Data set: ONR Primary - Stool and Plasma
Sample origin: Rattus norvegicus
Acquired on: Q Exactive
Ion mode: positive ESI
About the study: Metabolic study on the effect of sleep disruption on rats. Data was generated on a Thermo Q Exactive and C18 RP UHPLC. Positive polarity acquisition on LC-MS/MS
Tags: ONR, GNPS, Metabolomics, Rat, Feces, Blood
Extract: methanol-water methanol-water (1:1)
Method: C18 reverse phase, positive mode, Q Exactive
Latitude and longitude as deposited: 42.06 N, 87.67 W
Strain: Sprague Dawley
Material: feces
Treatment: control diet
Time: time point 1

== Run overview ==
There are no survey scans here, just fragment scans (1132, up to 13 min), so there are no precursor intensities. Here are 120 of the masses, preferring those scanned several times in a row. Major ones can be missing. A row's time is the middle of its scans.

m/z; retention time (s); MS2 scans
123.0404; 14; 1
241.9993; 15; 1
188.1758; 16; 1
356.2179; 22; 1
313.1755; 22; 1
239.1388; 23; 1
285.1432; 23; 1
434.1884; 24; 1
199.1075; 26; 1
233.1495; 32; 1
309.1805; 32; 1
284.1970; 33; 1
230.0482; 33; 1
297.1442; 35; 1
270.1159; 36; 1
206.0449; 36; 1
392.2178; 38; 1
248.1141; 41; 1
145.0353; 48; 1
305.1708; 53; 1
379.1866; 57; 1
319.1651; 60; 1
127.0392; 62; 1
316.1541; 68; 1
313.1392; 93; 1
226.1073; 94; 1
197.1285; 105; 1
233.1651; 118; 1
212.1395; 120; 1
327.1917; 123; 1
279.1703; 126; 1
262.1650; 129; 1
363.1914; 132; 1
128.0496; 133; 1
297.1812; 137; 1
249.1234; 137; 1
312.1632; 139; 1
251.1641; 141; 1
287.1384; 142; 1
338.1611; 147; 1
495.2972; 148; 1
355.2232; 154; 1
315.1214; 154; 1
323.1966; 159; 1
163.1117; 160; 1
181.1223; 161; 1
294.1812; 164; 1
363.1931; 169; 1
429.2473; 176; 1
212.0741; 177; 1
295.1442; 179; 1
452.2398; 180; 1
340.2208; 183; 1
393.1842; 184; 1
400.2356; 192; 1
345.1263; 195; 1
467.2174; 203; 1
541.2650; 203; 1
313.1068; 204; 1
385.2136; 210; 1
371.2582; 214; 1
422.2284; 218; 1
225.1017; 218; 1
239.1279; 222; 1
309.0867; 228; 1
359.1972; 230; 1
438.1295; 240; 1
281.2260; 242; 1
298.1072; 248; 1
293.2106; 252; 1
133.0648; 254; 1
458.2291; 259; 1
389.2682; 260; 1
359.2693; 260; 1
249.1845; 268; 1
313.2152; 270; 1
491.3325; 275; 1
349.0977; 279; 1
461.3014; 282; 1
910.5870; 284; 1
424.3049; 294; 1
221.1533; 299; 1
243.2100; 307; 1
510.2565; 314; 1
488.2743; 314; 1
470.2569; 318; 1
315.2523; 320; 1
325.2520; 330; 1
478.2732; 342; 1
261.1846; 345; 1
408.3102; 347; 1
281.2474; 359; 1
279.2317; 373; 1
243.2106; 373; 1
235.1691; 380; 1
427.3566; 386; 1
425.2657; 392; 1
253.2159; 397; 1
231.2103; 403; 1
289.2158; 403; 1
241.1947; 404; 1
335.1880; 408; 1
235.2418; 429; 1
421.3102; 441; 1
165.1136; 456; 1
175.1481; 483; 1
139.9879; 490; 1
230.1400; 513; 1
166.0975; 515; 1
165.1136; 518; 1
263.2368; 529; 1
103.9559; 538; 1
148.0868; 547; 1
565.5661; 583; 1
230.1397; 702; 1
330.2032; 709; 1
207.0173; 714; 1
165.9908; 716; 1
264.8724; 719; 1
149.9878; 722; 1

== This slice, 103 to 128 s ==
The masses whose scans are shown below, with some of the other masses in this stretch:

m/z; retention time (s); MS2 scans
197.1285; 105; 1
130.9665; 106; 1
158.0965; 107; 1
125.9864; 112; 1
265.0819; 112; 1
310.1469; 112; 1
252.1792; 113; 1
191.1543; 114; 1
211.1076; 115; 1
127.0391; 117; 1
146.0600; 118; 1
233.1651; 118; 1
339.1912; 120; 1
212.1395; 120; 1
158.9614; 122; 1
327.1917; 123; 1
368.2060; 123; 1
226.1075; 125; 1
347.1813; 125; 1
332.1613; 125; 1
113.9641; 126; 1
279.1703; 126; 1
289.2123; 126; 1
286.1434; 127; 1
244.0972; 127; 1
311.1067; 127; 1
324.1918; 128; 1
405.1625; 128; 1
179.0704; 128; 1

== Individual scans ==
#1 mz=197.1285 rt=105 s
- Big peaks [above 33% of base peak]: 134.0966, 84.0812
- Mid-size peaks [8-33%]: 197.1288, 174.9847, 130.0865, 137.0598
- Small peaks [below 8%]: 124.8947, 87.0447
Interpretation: [M+H]+ of C10H16N2O2, probably alpha-Amino-1H-pyrrole-1-hexanoic acid, NC(CCCCn1cccc1)C(=O)O. Confidence 0.71.
Peak assignments: 84.0812: C5H10N+; 87.0447: C4H7O2+; 130.0865: C6H12NO2+ loss of C4H5N; 134.0966: C9H12N+ loss of CH5NO2; 137.0598: C8H9O2+ loss of C2H8N2; 197.1288: C10H17N2O2+ precursor
Chance of each structure for C10H16N2O2 [M+H]+: 71% alpha-Amino-1H-pyrrole-1-hexanoic acid, NC(CCCCn1cccc1)C(=O)O; 29% other

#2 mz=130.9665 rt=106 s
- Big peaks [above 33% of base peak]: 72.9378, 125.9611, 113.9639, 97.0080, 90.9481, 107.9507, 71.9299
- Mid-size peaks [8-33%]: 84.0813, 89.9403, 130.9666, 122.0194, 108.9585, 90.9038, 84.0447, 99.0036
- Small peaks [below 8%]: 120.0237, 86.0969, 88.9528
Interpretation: Reads as inorganic or metal-containing ion. Confidence 0.80.

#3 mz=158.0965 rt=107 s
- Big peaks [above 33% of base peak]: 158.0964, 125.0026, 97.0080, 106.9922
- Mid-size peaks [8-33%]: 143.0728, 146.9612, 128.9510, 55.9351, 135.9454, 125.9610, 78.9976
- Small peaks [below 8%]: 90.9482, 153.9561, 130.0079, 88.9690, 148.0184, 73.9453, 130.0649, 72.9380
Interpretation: Ion formula C11H12N+; adduct and structure open. Possibly formed in the source. Some main peaks are unassigned, so the spectrum may be mixed.

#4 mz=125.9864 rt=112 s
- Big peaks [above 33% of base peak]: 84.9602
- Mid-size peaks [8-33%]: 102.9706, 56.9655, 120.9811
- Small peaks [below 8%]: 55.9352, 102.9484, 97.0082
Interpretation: Likely calcium adduct ion: CaC3H4NO2+. Confidence 0.65.

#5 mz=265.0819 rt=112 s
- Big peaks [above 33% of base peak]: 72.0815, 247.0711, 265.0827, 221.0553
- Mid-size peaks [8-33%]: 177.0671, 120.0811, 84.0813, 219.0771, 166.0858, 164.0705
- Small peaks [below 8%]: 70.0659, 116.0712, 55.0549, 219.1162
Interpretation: Ion formula probably C12H13N2O5+. Confidence 0.64.
Peak assignments: 55.0549: C4H7+; 70.0659: C4H8N+; 120.0811: C8H10N+; 164.0705: C9H10NO2+; 166.0858: C9H12NO2+ loss of C3HNO3; 177.0671: C9H9N2O2+ loss of C3H4O3; 219.0771: C11H11N2O3+ loss of CH2O2; 221.0553: C10H9N2O4+ loss of C2H4O; 247.0711: C12H11N2O4+ loss of H2O; 265.0827: C12H13N2O5+ precursor

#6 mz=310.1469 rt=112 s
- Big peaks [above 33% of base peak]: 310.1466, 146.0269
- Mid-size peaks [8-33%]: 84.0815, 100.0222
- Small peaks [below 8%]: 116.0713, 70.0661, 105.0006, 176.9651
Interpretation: Tentative formulas, best first: C16H24NO3S+ 0.89. If right, neutral C16H23NO3S, [M+H]+. Under C16H24NO3S+: fragment formulas: 146.0269 C5H8NO2S+, 116.0713 C5H10NO2+, 105.0006 C3H5O2S+, 100.0222 C4H6NS+, 84.0815 C5H10N+, 70.0661 C4H8N+.

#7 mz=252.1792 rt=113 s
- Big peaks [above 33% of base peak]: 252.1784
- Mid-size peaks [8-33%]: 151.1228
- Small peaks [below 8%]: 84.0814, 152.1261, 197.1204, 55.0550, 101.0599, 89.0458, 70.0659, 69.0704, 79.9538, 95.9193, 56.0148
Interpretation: Small ions: 84.0814 C5H10N+, 70.0659 C4H8N+, 69.0704 C5H9+, 55.0550 C4H7+. Possible markers: 84.0814 (lysine or pipecolate immonium).

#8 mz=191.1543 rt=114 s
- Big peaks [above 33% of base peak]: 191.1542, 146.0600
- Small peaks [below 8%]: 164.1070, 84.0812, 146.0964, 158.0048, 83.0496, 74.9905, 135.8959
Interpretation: Small ions: 146.0964 C10H12N+, 84.0812 C5H10N+.

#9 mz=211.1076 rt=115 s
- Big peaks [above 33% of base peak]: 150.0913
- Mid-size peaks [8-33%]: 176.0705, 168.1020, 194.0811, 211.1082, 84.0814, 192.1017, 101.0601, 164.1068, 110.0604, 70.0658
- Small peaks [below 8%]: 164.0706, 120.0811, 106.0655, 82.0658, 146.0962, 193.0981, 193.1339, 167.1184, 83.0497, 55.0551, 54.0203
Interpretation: Ion formula C10H15N2O3+; adduct and structure open. Confidence 1.00.
Peak assignments: 55.0551: C4H7+; 70.0658: C4H8N+; 82.0658: C5H8N+; 83.0497: C5H7O+; 84.0814: C5H10N+; 101.0601: C5H9O2+; 106.0655: C7H8N+; 110.0604: C6H8NO+; 120.0811: C8H10N+ loss of C2H5NO3; 150.0913: C9H12NO+ loss of CH3NO2; 164.0706: C9H10NO2+ loss of CH5NO; 167.1184: C9H15N2O+ loss of CO2; 168.1020: C9H14NO2+ loss of HNCO; 176.0705: C10H10NO2+ loss of H2O + NH3; 193.0981: C10H13N2O2+ loss of H2O; 194.0811: C10H12NO3+ loss of NH3; 211.1082: C10H15N2O3+ precursor

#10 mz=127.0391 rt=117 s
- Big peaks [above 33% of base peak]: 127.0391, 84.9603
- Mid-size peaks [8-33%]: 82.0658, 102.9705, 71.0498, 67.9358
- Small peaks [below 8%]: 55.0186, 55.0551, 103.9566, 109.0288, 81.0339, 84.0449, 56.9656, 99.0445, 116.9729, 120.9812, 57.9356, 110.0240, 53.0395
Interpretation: Ion formula probably C6H7O3+. This scan alone may not settle the call.

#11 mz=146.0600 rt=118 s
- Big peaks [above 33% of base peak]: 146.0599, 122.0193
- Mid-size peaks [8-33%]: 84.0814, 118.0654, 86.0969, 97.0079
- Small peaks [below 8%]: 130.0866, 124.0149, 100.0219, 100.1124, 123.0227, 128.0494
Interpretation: Ion formula C9H8NO+; adduct and structure open. Possibly formed in the source. Some main peaks are unassigned, so the spectrum may be mixed.

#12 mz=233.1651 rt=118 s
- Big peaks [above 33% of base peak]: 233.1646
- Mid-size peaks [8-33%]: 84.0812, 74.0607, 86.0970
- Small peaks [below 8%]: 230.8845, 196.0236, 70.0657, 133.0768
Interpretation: Ion C14H21N2O+, likely [M+H]+ of C14H20N2O; structure open. Confidence 0.78.
Peak assignments: 70.0657: C4H8N+; 74.0607: C3H8NO+; 84.0812: C5H10N+; 86.0970: C5H12N+; 133.0768: C8H9N2+; 233.1646: C14H21N2O+ precursor
Chance of each structure for C14H20N2O [M+H]+: 10% Cc1cccc(C)c1NC(=O)C1CCCCN1; 4% Pyrrocaine, Cc1cccc(C)c1NC(=O)CN1CCCC1; 86% other

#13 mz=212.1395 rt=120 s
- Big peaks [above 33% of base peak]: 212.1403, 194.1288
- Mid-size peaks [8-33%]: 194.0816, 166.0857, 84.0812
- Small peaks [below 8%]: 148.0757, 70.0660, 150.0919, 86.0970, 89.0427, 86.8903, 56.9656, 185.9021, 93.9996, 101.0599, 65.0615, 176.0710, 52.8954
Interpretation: Ion formula probably C10H18N3O2+. This ion alone may not settle the call. Confidence 0.72.
Peak assignments: 70.0660: C4H8N+; 84.0812: C5H10N+; 86.0970: C5H12N+; 101.0599: C5H9O2+; 148.0757: C9H10NO+; 150.0919: C9H12NO+ loss of CH6N2O; 166.0857: C9H12NO2+ loss of CH6N2; 194.1288: C10H16N3O+ loss of H2O; 212.1403: C10H18N3O2+ precursor

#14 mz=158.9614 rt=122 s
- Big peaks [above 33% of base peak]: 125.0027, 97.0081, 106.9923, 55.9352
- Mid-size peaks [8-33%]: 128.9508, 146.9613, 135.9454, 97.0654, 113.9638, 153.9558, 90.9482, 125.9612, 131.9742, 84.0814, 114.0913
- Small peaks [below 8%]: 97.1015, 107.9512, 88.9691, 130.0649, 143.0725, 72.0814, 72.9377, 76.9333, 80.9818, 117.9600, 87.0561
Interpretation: Reads as salt cluster ion. Confidence 0.80.

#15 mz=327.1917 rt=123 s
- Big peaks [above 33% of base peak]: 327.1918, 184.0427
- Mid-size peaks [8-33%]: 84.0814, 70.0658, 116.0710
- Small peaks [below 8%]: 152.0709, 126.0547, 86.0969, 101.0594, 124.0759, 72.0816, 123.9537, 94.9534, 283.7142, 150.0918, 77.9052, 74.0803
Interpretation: Small ions: 152.0709 C8H10NO2+, 150.0918 C9H12NO+, 124.0759 C7H10NO+, 116.0710 C5H10NO2+, 86.0969 C5H12N+, 84.0814 C5H10N+, 72.0816 C4H10N+, 70.0658 C4H8N+. Possible markers: 84.0814 (lysine or pipecolate immonium), 70.0658 (proline immonium).

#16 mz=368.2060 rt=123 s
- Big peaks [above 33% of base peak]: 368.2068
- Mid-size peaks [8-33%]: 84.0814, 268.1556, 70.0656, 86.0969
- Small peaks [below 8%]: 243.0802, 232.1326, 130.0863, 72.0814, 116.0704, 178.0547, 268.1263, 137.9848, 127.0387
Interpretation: Tentative formulas, best first: C19H30NO6+ 0.68. Under C19H30NO6+: fragment formulas: 268.1556 C14H22NO4+, 127.0387 C6H7O3+.

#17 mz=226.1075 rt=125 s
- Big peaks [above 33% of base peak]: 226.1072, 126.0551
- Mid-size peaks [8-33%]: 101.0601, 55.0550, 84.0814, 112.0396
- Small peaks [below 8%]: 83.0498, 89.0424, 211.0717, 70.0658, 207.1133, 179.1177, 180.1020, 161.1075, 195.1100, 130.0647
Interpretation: Ion formula C11H16NO4+; adduct and structure open. This scan alone may not settle the call. Confidence 0.95.
Peak assignments: 55.0550: C4H7+; 70.0658: C4H8N+; 83.0498: C5H7O+; 84.0814: C5H10N+; 101.0601: C5H9O2+; 112.0396: C5H6NO2+; 126.0551: C6H8NO2+; 130.0647: C9H8N+; 180.1020: C10H14NO2+ loss of CH2O2; 226.1072: C11H16NO4+ precursor

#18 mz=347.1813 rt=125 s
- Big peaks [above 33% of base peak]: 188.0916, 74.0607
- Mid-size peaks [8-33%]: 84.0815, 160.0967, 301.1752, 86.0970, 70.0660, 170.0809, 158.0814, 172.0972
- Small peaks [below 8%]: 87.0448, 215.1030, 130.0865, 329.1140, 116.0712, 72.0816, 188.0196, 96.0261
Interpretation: Formula C15H26N2O7 ([M+H]+), rings plus double bonds: 4. No structure assigned.
Peak assignments: 70.0660: C4H8N+; 72.0816: C4H10N+; 74.0607: C3H8NO+; 84.0815: C5H10N+; 86.0970: C5H12N+; 87.0448: C4H7O2+; 116.0712: C5H10NO2+; 130.0865: C6H12NO2+; 158.0814: C7H12NO3+; 160.0967: C7H14NO3+; 170.0809: C8H12NO3+; 172.0972: C8H14NO3+; 188.0196: C6H6NO6+; 188.0916: C8H14NO4+; 215.1030: C9H15N2O4+; 301.1752: C14H25N2O5+ loss of CH2O2

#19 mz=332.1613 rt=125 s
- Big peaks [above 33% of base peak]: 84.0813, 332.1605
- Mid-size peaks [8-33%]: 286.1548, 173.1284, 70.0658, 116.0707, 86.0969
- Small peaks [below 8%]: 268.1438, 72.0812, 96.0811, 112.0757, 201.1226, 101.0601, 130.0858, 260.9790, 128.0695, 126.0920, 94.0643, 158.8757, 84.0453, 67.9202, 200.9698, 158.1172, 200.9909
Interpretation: Tentative formulas, best first: C15H27NO5P+ 0.38; C17H22N3O4+ 0.29. Small ions: 126.0920 C7H12NO+, 116.0707 C5H10NO2+, 112.0757 C6H10NO+, 101.0601 C5H9O2+, 96.0811 C6H10N+, 86.0969 C5H12N+, 84.0813 C5H10N+, 72.0812 C4H10N+, 70.0658 C4H8N+. Possible markers: 84.0813 (lysine or pipecolate immonium), 70.0658 (proline immonium).

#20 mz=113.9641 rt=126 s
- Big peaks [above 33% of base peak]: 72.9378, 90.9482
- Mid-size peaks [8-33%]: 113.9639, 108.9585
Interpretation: Likely iron adduct ion: FeC2H4NO+. Confidence 0.97.

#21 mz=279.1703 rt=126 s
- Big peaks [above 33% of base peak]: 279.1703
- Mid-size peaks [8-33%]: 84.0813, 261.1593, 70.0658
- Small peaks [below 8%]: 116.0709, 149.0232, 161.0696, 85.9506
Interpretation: Ion formula probably C15H23N2O3+. Confidence 0.53.
Peak assignments: 70.0658: C4H8N+; 84.0813: C5H10N+; 116.0709: C5H10NO2+; 149.0232: C8H5O3+; 261.1593: C15H21N2O2+ loss of H2O; 279.1703: C15H23N2O3+ precursor

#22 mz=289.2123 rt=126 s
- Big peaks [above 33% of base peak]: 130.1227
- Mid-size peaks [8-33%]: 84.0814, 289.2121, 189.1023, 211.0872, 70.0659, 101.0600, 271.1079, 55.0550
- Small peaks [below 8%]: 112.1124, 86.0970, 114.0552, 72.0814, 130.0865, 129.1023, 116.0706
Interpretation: Ion formula probably C14H29N2O4+. The call may need more than this one scan. Confidence 0.63.
Peak assignments: 55.0550: C4H7+; 70.0659: C4H8N+; 72.0814: C4H10N+; 84.0814: C5H10N+; 86.0970: C5H12N+; 101.0600: C5H9O2+; 112.1124: C7H14N+; 114.0552: C5H8NO2+; 116.0706: C5H10NO2+; 129.1023: C6H13N2O+; 130.0865: C6H12NO2+; 130.1227: C7H16NO+; 289.2121: C14H29N2O4+ precursor

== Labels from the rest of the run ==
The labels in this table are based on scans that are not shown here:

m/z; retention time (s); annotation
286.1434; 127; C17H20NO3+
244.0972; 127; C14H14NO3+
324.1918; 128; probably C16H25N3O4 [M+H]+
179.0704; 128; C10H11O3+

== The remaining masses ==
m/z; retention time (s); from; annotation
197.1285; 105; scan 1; likely alpha-Amino-1H-pyrrole-1-hexanoic acid, C10H16N2O2 [M+H]+
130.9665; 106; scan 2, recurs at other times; probably an inorganic or metal-containing ion (perhaps background, or a peak's tail)
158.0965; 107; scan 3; probably C11H12N+ (the spectrum may be mixed)
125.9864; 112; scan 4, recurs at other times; probably a calcium adduct ion (perhaps background, or a peak's tail)
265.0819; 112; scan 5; tentatively C12H13N2O5+
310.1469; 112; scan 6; no label
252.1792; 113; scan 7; no label
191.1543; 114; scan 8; no label
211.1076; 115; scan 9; C10H15N2O3+
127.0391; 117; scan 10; tentatively C6H7O3+
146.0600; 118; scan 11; probably C9H8NO+ (the spectrum may be mixed)
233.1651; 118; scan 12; probably C14H20N2O [M+H]+
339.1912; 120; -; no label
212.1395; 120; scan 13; tentatively C10H18N3O2+
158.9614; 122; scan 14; probably a salt cluster ion
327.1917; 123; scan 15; no label
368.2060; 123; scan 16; no label
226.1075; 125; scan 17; probably C11H16NO4+
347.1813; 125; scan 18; probably C15H26N2O7 [M+H]+
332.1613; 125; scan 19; no label
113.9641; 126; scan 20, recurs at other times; probably an iron adduct ion (perhaps background, or a peak's tail)
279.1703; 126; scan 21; tentatively C15H23N2O3+
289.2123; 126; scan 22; tentatively C14H29N2O4+
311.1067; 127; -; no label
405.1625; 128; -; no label